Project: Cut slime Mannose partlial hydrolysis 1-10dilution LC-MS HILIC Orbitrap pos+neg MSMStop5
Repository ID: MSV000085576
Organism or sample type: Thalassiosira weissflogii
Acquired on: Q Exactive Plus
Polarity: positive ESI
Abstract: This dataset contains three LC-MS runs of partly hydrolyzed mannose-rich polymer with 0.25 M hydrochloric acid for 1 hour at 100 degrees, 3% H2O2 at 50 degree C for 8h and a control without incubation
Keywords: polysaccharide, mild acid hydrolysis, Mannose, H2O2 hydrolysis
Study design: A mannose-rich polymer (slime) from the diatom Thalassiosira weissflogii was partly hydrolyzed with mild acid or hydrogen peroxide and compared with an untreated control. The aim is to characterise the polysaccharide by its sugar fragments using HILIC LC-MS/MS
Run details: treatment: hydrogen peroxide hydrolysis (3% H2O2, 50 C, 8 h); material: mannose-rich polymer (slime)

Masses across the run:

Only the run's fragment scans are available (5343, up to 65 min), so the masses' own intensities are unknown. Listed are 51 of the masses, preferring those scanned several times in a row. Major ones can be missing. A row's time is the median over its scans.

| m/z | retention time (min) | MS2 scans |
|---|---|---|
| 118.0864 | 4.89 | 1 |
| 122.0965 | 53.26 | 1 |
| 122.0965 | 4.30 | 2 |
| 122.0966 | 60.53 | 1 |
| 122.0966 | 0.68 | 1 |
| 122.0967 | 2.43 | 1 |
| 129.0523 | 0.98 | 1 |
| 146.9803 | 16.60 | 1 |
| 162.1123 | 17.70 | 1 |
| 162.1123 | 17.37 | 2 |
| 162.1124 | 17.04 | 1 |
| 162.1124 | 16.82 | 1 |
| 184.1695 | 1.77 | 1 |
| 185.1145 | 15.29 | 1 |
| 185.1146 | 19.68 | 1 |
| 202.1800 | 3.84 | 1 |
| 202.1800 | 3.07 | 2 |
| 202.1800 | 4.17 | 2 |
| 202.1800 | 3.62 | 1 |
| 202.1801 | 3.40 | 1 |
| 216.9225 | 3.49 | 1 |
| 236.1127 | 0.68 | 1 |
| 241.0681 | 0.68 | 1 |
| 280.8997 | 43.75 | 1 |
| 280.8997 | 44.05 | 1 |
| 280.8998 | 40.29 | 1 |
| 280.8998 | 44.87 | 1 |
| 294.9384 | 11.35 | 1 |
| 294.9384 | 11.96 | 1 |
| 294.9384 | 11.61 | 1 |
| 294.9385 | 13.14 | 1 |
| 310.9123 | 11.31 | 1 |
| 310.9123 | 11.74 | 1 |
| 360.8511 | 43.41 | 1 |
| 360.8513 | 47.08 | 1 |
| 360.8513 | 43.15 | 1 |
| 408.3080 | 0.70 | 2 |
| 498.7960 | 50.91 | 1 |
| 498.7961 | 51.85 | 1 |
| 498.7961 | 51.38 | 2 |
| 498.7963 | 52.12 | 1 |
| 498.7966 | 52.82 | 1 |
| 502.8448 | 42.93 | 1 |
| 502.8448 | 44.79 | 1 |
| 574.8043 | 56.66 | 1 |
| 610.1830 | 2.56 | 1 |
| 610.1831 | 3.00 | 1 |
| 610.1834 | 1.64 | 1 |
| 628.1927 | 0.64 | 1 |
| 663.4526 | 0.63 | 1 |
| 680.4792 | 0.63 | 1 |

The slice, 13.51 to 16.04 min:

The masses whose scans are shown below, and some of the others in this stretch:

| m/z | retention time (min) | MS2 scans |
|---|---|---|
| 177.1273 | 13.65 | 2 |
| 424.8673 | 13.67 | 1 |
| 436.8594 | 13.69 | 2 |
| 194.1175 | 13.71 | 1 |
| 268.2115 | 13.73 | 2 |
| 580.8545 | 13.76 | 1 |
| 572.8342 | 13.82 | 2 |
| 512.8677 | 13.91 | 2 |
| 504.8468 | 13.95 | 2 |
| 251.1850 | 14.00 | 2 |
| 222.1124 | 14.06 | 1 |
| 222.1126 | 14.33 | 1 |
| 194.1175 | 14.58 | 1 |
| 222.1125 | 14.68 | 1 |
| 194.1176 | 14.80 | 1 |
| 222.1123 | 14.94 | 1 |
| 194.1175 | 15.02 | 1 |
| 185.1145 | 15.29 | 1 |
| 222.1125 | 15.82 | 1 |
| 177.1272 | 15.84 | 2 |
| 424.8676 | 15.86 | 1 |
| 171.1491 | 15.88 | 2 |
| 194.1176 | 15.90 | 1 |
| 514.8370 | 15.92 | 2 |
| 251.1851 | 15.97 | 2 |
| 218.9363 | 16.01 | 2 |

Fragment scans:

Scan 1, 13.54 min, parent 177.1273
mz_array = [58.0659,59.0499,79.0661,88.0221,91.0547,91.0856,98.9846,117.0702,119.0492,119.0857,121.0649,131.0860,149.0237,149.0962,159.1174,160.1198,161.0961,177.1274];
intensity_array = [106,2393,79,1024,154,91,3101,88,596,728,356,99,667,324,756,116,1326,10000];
Ion C12H17O+, likely [M+H]+ of C12H16O; structure open. Confidence 0.89.
Assigned peaks:
- 59.0499 C3H7O+
- 91.0547 C7H7+ (C5H10O lost)
- 119.0492 C8H7O+ (C4H10 lost)
- 119.0857 C9H11+ (C3H6O lost)
- 121.0649 C8H9O+ (C4H8 lost)
- 149.0962 C10H13O+ (C2H4 lost)
- 159.1174 C12H15+ (H2O lost)
- 161.0961 C11H13O+ (CH4 lost)
- 177.1274 precursor

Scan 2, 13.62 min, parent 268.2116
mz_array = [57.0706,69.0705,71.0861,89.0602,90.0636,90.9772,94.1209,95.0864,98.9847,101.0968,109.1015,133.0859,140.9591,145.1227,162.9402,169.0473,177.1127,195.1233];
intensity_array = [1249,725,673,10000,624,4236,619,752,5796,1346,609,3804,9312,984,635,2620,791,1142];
[M+NH4]+ of C12H26O5; probably Tetraethyleneglycol monobutyl ether, CCCCOCCOCCOCCOCCO or a near isomer.

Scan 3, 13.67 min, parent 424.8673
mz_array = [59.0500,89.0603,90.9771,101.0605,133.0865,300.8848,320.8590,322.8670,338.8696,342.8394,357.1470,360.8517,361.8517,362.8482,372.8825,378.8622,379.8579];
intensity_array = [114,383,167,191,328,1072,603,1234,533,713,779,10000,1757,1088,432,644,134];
Reads as inorganic or metal-containing ion. Confidence 0.80.

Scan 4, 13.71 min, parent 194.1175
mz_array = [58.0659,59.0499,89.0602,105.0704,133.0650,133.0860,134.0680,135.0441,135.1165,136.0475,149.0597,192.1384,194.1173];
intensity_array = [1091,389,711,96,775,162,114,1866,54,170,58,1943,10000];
Ion C11H16NO2+, likely [M+H]+ of C11H15NO2; structure open. Confidence 0.83.
Structure candidates for C11H15NO2 [M+H]+, most likely first:
- 3,4-Methylenedioxy-N-methylamphetamine (MDMA), CNC(C)Cc1ccc2c(c1)OCO2, p=0.30
- 1,3-Benzodioxolylbutanamine, CCC(N)Cc1ccc2c(c1)OCO2, p=0.08
- CNC(C)Cc1cccc(C(=O)O)c1 (in silico), p=0.03
- none of these, p=0.59
Assigned peaks:
- 58.0659 C3H8N+
- 59.0499 C3H7O+
- 105.0704 C8H9+ (C3H7NO2 lost)
- 133.0650 C9H9O+ (C2H7NO lost)
- 135.0441 C8H7O2+ (C3H9N lost)
- 194.1173 precursor

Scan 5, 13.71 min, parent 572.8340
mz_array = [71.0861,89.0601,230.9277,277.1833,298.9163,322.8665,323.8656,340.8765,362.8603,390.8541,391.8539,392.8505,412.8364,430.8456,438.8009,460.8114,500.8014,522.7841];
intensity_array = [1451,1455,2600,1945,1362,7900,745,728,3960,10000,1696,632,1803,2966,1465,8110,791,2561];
Reads as inorganic or metal-containing ion. Confidence 0.80.

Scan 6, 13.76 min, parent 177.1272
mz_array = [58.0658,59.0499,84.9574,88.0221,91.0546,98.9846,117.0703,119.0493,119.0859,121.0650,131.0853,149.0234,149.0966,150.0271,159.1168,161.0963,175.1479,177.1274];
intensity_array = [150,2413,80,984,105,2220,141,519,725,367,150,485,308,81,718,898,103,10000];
Ion C12H17O+, likely [M+H]+ of C12H16O; structure open. Confidence 0.89.
Assigned peaks:
- 59.0499 C3H7O+
- 91.0546 C7H7+ (C5H10O lost)
- 117.0703 C9H9+ (C3H8O lost)
- 119.0493 C8H7O+ (C4H10 lost)
- 119.0859 C9H11+ (C3H6O lost)
- 121.0650 C8H9O+ (C4H8 lost)
- 131.0853 C10H11+ (C2H6O lost)
- 149.0966 C10H13O+ (C2H4 lost)
- 159.1168 C12H15+ (H2O lost)
- 161.0963 C11H13O+ (CH4 lost)
- 177.1274 precursor

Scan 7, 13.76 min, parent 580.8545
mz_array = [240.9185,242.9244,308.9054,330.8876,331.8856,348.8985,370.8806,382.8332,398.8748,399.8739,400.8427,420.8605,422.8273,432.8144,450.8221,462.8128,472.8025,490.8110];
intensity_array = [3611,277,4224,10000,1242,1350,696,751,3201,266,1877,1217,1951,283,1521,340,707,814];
Reads as inorganic or metal-containing ion. Confidence 0.80.

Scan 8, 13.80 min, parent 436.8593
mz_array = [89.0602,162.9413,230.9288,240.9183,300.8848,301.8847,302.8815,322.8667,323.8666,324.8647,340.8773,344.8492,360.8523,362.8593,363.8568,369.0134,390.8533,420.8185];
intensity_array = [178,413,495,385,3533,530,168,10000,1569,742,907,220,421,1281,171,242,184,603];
Reads as inorganic or metal-containing ion. Confidence 0.80.

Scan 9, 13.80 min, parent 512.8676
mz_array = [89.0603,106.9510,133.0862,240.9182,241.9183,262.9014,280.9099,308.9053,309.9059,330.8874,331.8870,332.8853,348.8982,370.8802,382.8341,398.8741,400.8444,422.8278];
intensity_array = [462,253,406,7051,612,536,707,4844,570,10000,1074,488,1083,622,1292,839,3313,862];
Reads as inorganic or metal-containing ion. Confidence 0.80.

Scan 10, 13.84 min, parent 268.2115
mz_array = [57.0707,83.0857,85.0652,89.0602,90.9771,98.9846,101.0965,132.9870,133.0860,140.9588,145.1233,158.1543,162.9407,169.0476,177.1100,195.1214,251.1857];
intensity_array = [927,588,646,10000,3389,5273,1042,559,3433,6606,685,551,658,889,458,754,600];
[M+NH4]+ of C12H26O5; probably Tetraethyleneglycol monobutyl ether, CCCCOCCOCCOCCOCCO or a near isomer.

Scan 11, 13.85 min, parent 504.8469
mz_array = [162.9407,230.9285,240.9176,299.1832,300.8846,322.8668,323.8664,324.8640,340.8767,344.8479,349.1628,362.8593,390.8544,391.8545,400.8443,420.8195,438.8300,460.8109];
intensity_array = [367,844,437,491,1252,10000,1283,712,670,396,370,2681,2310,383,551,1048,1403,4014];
Reads as inorganic or metal-containing ion. Confidence 0.80.

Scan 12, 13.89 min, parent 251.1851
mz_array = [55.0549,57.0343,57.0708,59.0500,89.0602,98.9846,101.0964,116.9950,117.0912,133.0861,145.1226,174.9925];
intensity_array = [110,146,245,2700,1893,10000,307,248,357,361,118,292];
Composition C12H27O5+; not identified further. Some main peaks are unassigned, so the spectrum may be mixed.

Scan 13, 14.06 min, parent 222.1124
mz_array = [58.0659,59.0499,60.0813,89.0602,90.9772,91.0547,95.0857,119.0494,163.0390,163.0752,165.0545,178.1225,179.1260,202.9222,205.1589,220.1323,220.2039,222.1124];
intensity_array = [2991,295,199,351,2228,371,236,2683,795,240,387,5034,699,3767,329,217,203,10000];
Composition C12H16NO3+; not identified further. Confidence 1.00.
Structure candidates for C12H16NO3 [M]+, most likely first:
- C[N+](C)(C)CC(=O)c1ccc(C(=O)O)cc1 (in silico), p=0.09
- C[N+](C)(C)C(C(=O)O)C(=O)c1ccccc1 (in silico), p=0.07
- none of these, p=0.84
Assigned peaks:
- 58.0659 C3H8N+
- 59.0499 C3H7O+
- 91.0547 C7H7+
- 95.0857 C7H11+
- 119.0494 C8H7O+
- 163.0390 C9H7O3+ (C3H9N lost)
- 163.0752 C10H11O2+ (C2H5NO lost)
- 165.0545 C9H9O3+ (C3H7N lost)
- 178.1225 C11H16NO+ (CO2 lost)
- 222.1124 precursor

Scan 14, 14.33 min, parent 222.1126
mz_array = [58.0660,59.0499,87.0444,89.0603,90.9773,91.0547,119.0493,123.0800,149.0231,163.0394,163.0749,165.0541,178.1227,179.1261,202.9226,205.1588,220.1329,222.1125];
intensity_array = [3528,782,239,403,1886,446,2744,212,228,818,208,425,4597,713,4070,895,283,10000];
Composition C12H16NO3+; not identified further. Confidence 1.00.
Structure candidates for C12H16NO3 [M]+, most likely first:
- C[N+](C)(C)CC(=O)c1ccc(C(=O)O)cc1 (in silico), p=0.09
- C[N+](C)(C)C(C(=O)O)C(=O)c1ccccc1 (in silico), p=0.07
- none of these, p=0.84
Assigned peaks:
- 58.0660 C3H8N+
- 59.0499 C3H7O+
- 87.0444 C4H7O2+
- 91.0547 C7H7+
- 119.0493 C8H7O+
- 123.0800 C8H11O+ (C4H5NO2 lost)
- 149.0231 C8H5O3+ (C4H11N lost)
- 163.0394 C9H7O3+ (C3H9N lost)
- 163.0749 C10H11O2+ (C2H5NO lost)
- 165.0541 C9H9O3+ (C3H7N lost)
- 178.1227 C11H16NO+ (CO2 lost)
- 222.1125 precursor

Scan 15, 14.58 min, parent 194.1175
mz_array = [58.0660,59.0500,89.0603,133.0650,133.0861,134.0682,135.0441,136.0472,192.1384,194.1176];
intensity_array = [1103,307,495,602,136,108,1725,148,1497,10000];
Ion C11H16NO2+, likely [M+H]+ of C11H15NO2; structure open. Confidence 0.95.
Structure candidates for C11H15NO2 [M+H]+, most likely first:
- 3,4-Methylenedioxy-N-methylamphetamine (MDMA), CNC(C)Cc1ccc2c(c1)OCO2, p=0.26
- 1,3-Benzodioxolylbutanamine, CCC(N)Cc1ccc2c(c1)OCO2, p=0.05
- none of these, p=0.69
Assigned peaks:
- 58.0660 C3H8N+
- 59.0500 C3H7O+
- 133.0650 C9H9O+ (C2H7NO lost)
- 135.0441 C8H7O2+ (C3H9N lost)
- 194.1176 precursor

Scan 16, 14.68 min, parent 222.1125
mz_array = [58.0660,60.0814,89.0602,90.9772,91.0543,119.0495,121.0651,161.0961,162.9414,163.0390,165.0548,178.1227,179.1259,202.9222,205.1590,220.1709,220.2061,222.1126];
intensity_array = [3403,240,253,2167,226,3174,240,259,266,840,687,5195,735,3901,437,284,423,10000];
Composition C12H16NO3+; not identified further. Confidence 1.00.
Structure candidates for C12H16NO3 [M]+, most likely first:
- C[N+](C)(C)CC(=O)c1ccc(C(=O)O)cc1 (in silico), p=0.09
- C[N+](C)(C)C(C(=O)O)C(=O)c1ccccc1 (in silico), p=0.07
- none of these, p=0.84
Assigned peaks:
- 58.0660 C3H8N+
- 60.0814 C3H10N+
- 91.0543 C7H7+
- 119.0495 C8H7O+
- 121.0651 C8H9O+
- 161.0961 C11H13O+ (CH3NO2 lost)
- 163.0390 C9H7O3+ (C3H9N lost)
- 165.0548 C9H9O3+ (C3H7N lost)
- 178.1227 C11H16NO+ (CO2 lost)
- 222.1126 precursor

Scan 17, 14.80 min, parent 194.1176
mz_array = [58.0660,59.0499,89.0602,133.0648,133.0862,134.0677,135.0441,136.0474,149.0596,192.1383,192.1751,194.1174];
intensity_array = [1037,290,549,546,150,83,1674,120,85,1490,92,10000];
Ion C11H16NO2+, likely [M+H]+ of C11H15NO2; structure open. Confidence 0.95.
Structure candidates for C11H15NO2 [M+H]+, most likely first:
- 3,4-Methylenedioxy-N-methylamphetamine (MDMA), CNC(C)Cc1ccc2c(c1)OCO2, p=0.18
- 1,3-Benzodioxolylbutanamine, CCC(N)Cc1ccc2c(c1)OCO2, p=0.04
- none of these, p=0.78
Assigned peaks:
- 58.0660 C3H8N+
- 59.0499 C3H7O+
- 133.0648 C9H9O+ (C2H7NO lost)
- 135.0441 C8H7O2+ (C3H9N lost)
- 149.0596 C9H9O2+ (C2H7N lost)
- 194.1174 precursor

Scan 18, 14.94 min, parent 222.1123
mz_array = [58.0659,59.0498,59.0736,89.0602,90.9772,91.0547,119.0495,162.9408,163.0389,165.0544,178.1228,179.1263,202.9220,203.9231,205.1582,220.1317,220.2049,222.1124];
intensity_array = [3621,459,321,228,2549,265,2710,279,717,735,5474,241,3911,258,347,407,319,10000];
Composition C12H16NO3+; not identified further. Confidence 1.00.
Structure candidates for C12H16NO3 [M]+, most likely first:
- C[N+](C)(C)CC(=O)c1ccc(C(=O)O)cc1 (in silico), p=0.09
- C[N+](C)(C)C(C(=O)O)C(=O)c1ccccc1 (in silico), p=0.07
- none of these, p=0.84
Assigned peaks:
- 58.0659 C3H8N+
- 59.0498 C3H7O+
- 91.0547 C7H7+
- 119.0495 C8H7O+
- 163.0389 C9H7O3+ (C3H9N lost)
- 165.0544 C9H9O3+ (C3H7N lost)
- 178.1228 C11H16NO+ (CO2 lost)
- 222.1124 precursor

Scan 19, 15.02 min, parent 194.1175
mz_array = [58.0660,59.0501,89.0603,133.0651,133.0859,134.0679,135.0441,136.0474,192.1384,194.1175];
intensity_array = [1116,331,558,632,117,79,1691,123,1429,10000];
Ion C11H16NO2+, likely [M+H]+ of C11H15NO2; structure open. Confidence 0.95.
Structure candidates for C11H15NO2 [M+H]+, most likely first:
- 3,4-Methylenedioxy-N-methylamphetamine (MDMA), CNC(C)Cc1ccc2c(c1)OCO2, p=0.26
- 1,3-Benzodioxolylbutanamine, CCC(N)Cc1ccc2c(c1)OCO2, p=0.05
- none of these, p=0.69
Assigned peaks:
- 58.0660 C3H8N+
- 59.0501 C3H7O+
- 133.0651 C9H9O+ (C2H7NO lost)
- 135.0441 C8H7O2+ (C3H9N lost)
- 194.1175 precursor

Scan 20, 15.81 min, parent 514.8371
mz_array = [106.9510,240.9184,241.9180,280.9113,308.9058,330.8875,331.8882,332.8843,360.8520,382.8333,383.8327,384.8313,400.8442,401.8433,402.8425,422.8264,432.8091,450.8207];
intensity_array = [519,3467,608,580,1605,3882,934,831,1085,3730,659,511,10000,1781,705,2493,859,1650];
Reads as inorganic or metal-containing ion. Confidence 0.80.

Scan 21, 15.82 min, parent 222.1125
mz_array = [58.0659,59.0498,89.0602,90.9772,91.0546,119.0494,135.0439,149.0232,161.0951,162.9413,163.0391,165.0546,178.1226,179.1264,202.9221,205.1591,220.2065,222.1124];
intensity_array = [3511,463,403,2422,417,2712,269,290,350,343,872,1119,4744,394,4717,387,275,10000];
Composition C12H16NO3+; not identified further. Confidence 1.00.
Structure candidates for C12H16NO3 [M]+, most likely first:
- C[N+](C)(C)CC(=O)c1ccc(C(=O)O)cc1 (in silico), p=0.09
- C[N+](C)(C)C(C(=O)O)C(=O)c1ccccc1 (in silico), p=0.07
- none of these, p=0.84
Assigned peaks:
- 58.0659 C3H8N+
- 59.0498 C3H7O+
- 91.0546 C7H7+
- 119.0494 C8H7O+
- 135.0439 C8H7O2+ (C4H9NO lost)
- 149.0232 C8H5O3+ (C4H11N lost)
- 161.0951 C11H13O+ (CH3NO2 lost)
- 163.0391 C9H7O3+ (C3H9N lost)
- 165.0546 C9H9O3+ (C3H7N lost)
- 178.1226 C11H16NO+ (CO2 lost)
- 222.1124 precursor

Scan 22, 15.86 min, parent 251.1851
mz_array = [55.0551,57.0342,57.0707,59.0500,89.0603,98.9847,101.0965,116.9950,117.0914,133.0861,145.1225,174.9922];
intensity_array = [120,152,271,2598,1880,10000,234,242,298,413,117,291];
Composition C12H27O5+; not identified further. Some main peaks are unassigned, so the spectrum may be mixed.

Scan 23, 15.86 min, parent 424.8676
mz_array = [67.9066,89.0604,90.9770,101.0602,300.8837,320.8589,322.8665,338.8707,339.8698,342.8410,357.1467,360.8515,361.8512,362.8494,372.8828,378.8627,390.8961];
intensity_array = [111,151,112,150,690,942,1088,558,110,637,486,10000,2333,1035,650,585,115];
Reads as inorganic or metal-containing ion. Confidence 0.80.

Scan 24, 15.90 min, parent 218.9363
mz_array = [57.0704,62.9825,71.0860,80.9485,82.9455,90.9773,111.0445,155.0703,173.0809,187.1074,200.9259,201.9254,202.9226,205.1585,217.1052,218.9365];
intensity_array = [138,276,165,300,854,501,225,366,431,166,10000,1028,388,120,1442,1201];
Reads as inorganic or metal-containing ion. Confidence 0.80.

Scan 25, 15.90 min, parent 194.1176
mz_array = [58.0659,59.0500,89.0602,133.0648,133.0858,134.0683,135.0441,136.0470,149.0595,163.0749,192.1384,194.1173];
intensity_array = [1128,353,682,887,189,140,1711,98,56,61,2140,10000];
Ion C11H16NO2+, likely [M+H]+ of C11H15NO2; structure open. Confidence 0.83.
Structure candidates for C11H15NO2 [M+H]+, most likely first:
- 3,4-Methylenedioxy-N-methylamphetamine (MDMA), CNC(C)Cc1ccc2c(c1)OCO2, p=0.17
- CNC(C)Cc1cccc(C(=O)O)c1 (in silico), p=0.13
- 1,3-Benzodioxolylbutanamine, CCC(N)Cc1ccc2c(c1)OCO2, p=0.05
- none of these, p=0.65
Assigned peaks:
- 58.0659 C3H8N+
- 59.0500 C3H7O+
- 133.0648 C9H9O+ (C2H7NO lost)
- 135.0441 C8H7O2+ (C3H9N lost)
- 194.1173 precursor

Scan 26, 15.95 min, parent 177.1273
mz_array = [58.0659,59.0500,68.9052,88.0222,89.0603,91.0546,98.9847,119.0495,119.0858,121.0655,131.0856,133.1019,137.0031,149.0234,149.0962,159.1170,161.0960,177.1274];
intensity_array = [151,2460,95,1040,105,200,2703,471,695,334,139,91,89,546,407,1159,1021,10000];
Ion C12H17O+, likely [M+H]+ of C12H16O; structure open. Confidence 0.89.
Assigned peaks:
- 59.0500 C3H7O+
- 91.0546 C7H7+ (C5H10O lost)
- 119.0495 C8H7O+ (C4H10 lost)
- 119.0858 C9H11+ (C3H6O lost)
- 121.0655 C8H9O+ (C4H8 lost)
- 131.0856 C10H11+ (C2H6O lost)
- 149.0962 C10H13O+ (C2H4 lost)
- 159.1170 C12H15+ (H2O lost)
- 161.0960 C11H13O+ (CH4 lost)
- 177.1274 precursor

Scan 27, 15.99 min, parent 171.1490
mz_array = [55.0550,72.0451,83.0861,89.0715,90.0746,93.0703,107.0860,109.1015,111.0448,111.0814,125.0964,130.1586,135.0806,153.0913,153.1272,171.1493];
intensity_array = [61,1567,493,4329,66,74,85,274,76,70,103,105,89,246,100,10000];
Tentatively 3-Cyclohexyl-1,1-dimethylurea, CN(C)C(=O)NC1CCCCC1 (C9H18N2O, [M+H]+). Confidence 0.65.
Structure candidates for C9H18N2O [M+H]+, most likely first:
- 3-Cyclohexyl-1,1-dimethylurea, CN(C)C(=O)NC1CCCCC1, p=0.65
- none of these, p=0.35
Assigned peaks:
- 72.0451 C3H6NO+ (C6H13N lost)
- 83.0861 C6H11+ (C3H8N2O lost)
- 89.0715 C3H9N2O+ (C6H10 lost)
- 109.1015 C8H13+ (CH6N2O lost)
- 171.1493 precursor

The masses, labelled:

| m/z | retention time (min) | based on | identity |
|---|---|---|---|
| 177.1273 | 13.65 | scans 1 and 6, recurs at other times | probably C12H16O [M+H]+ (perhaps background, or a peak's tail) |
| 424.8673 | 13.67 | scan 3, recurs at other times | probably an inorganic or metal-containing ion (perhaps background, or a peak's tail) |
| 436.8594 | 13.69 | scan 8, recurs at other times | probably an inorganic or metal-containing ion (perhaps background, or a peak's tail) |
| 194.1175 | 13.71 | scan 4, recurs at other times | probably C11H15NO2 [M+H]+ (perhaps background, or a peak's tail) |
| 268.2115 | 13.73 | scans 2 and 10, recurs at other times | likely Tetraethyleneglycol monobutyl ether or an isomer, C12H26O5 [M+NH4]+, usually a lab contaminant (perhaps background, or a peak's tail) |
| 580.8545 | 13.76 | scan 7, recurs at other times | probably an inorganic or metal-containing ion (perhaps background, or a peak's tail) |
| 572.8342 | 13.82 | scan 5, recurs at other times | probably an inorganic or metal-containing ion (perhaps background, or a peak's tail) |
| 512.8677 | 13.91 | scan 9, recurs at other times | probably an inorganic or metal-containing ion (perhaps background, or a peak's tail) |
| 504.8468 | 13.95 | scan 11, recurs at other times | probably an inorganic or metal-containing ion (perhaps background, or a peak's tail) |
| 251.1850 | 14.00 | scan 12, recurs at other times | probably C12H27O5+ (the spectrum may be mixed) (perhaps background, or a peak's tail) |
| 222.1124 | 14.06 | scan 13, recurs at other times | C12H16NO3+ (perhaps background, or a peak's tail) |
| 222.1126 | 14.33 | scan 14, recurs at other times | C12H16NO3+ (perhaps background, or a peak's tail) |
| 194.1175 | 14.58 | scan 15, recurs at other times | probably C11H15NO2 [M+H]+ (perhaps background, or a peak's tail) |
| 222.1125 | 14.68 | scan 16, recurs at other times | C12H16NO3+ (perhaps background, or a peak's tail) |
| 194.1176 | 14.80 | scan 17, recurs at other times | probably C11H15NO2 [M+H]+ (perhaps background, or a peak's tail) |
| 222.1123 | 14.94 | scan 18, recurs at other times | C12H16NO3+ (perhaps background, or a peak's tail) |
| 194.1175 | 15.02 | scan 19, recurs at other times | probably C11H15NO2 [M+H]+ (perhaps background, or a peak's tail) |
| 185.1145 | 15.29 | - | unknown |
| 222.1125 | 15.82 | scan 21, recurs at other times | C12H16NO3+ (perhaps background, or a peak's tail) |
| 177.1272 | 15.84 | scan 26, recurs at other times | probably C12H16O [M+H]+ (perhaps background, or a peak's tail) |
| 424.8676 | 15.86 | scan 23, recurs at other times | probably an inorganic or metal-containing ion (perhaps background, or a peak's tail) |
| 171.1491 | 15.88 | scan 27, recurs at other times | tentatively 3-Cyclohexyl-1,1-dimethylurea, C9H18N2O [M+H]+ (perhaps background, or a peak's tail) |
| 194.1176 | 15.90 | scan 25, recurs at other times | probably C11H15NO2 [M+H]+ (perhaps background, or a peak's tail) |
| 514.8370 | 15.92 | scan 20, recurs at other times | probably an inorganic or metal-containing ion (perhaps background, or a peak's tail) |
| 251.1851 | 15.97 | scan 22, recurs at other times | probably C12H27O5+ (the spectrum may be mixed) (perhaps background, or a peak's tail) |
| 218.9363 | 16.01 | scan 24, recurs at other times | probably an inorganic or metal-containing ion (perhaps background, or a peak's tail) |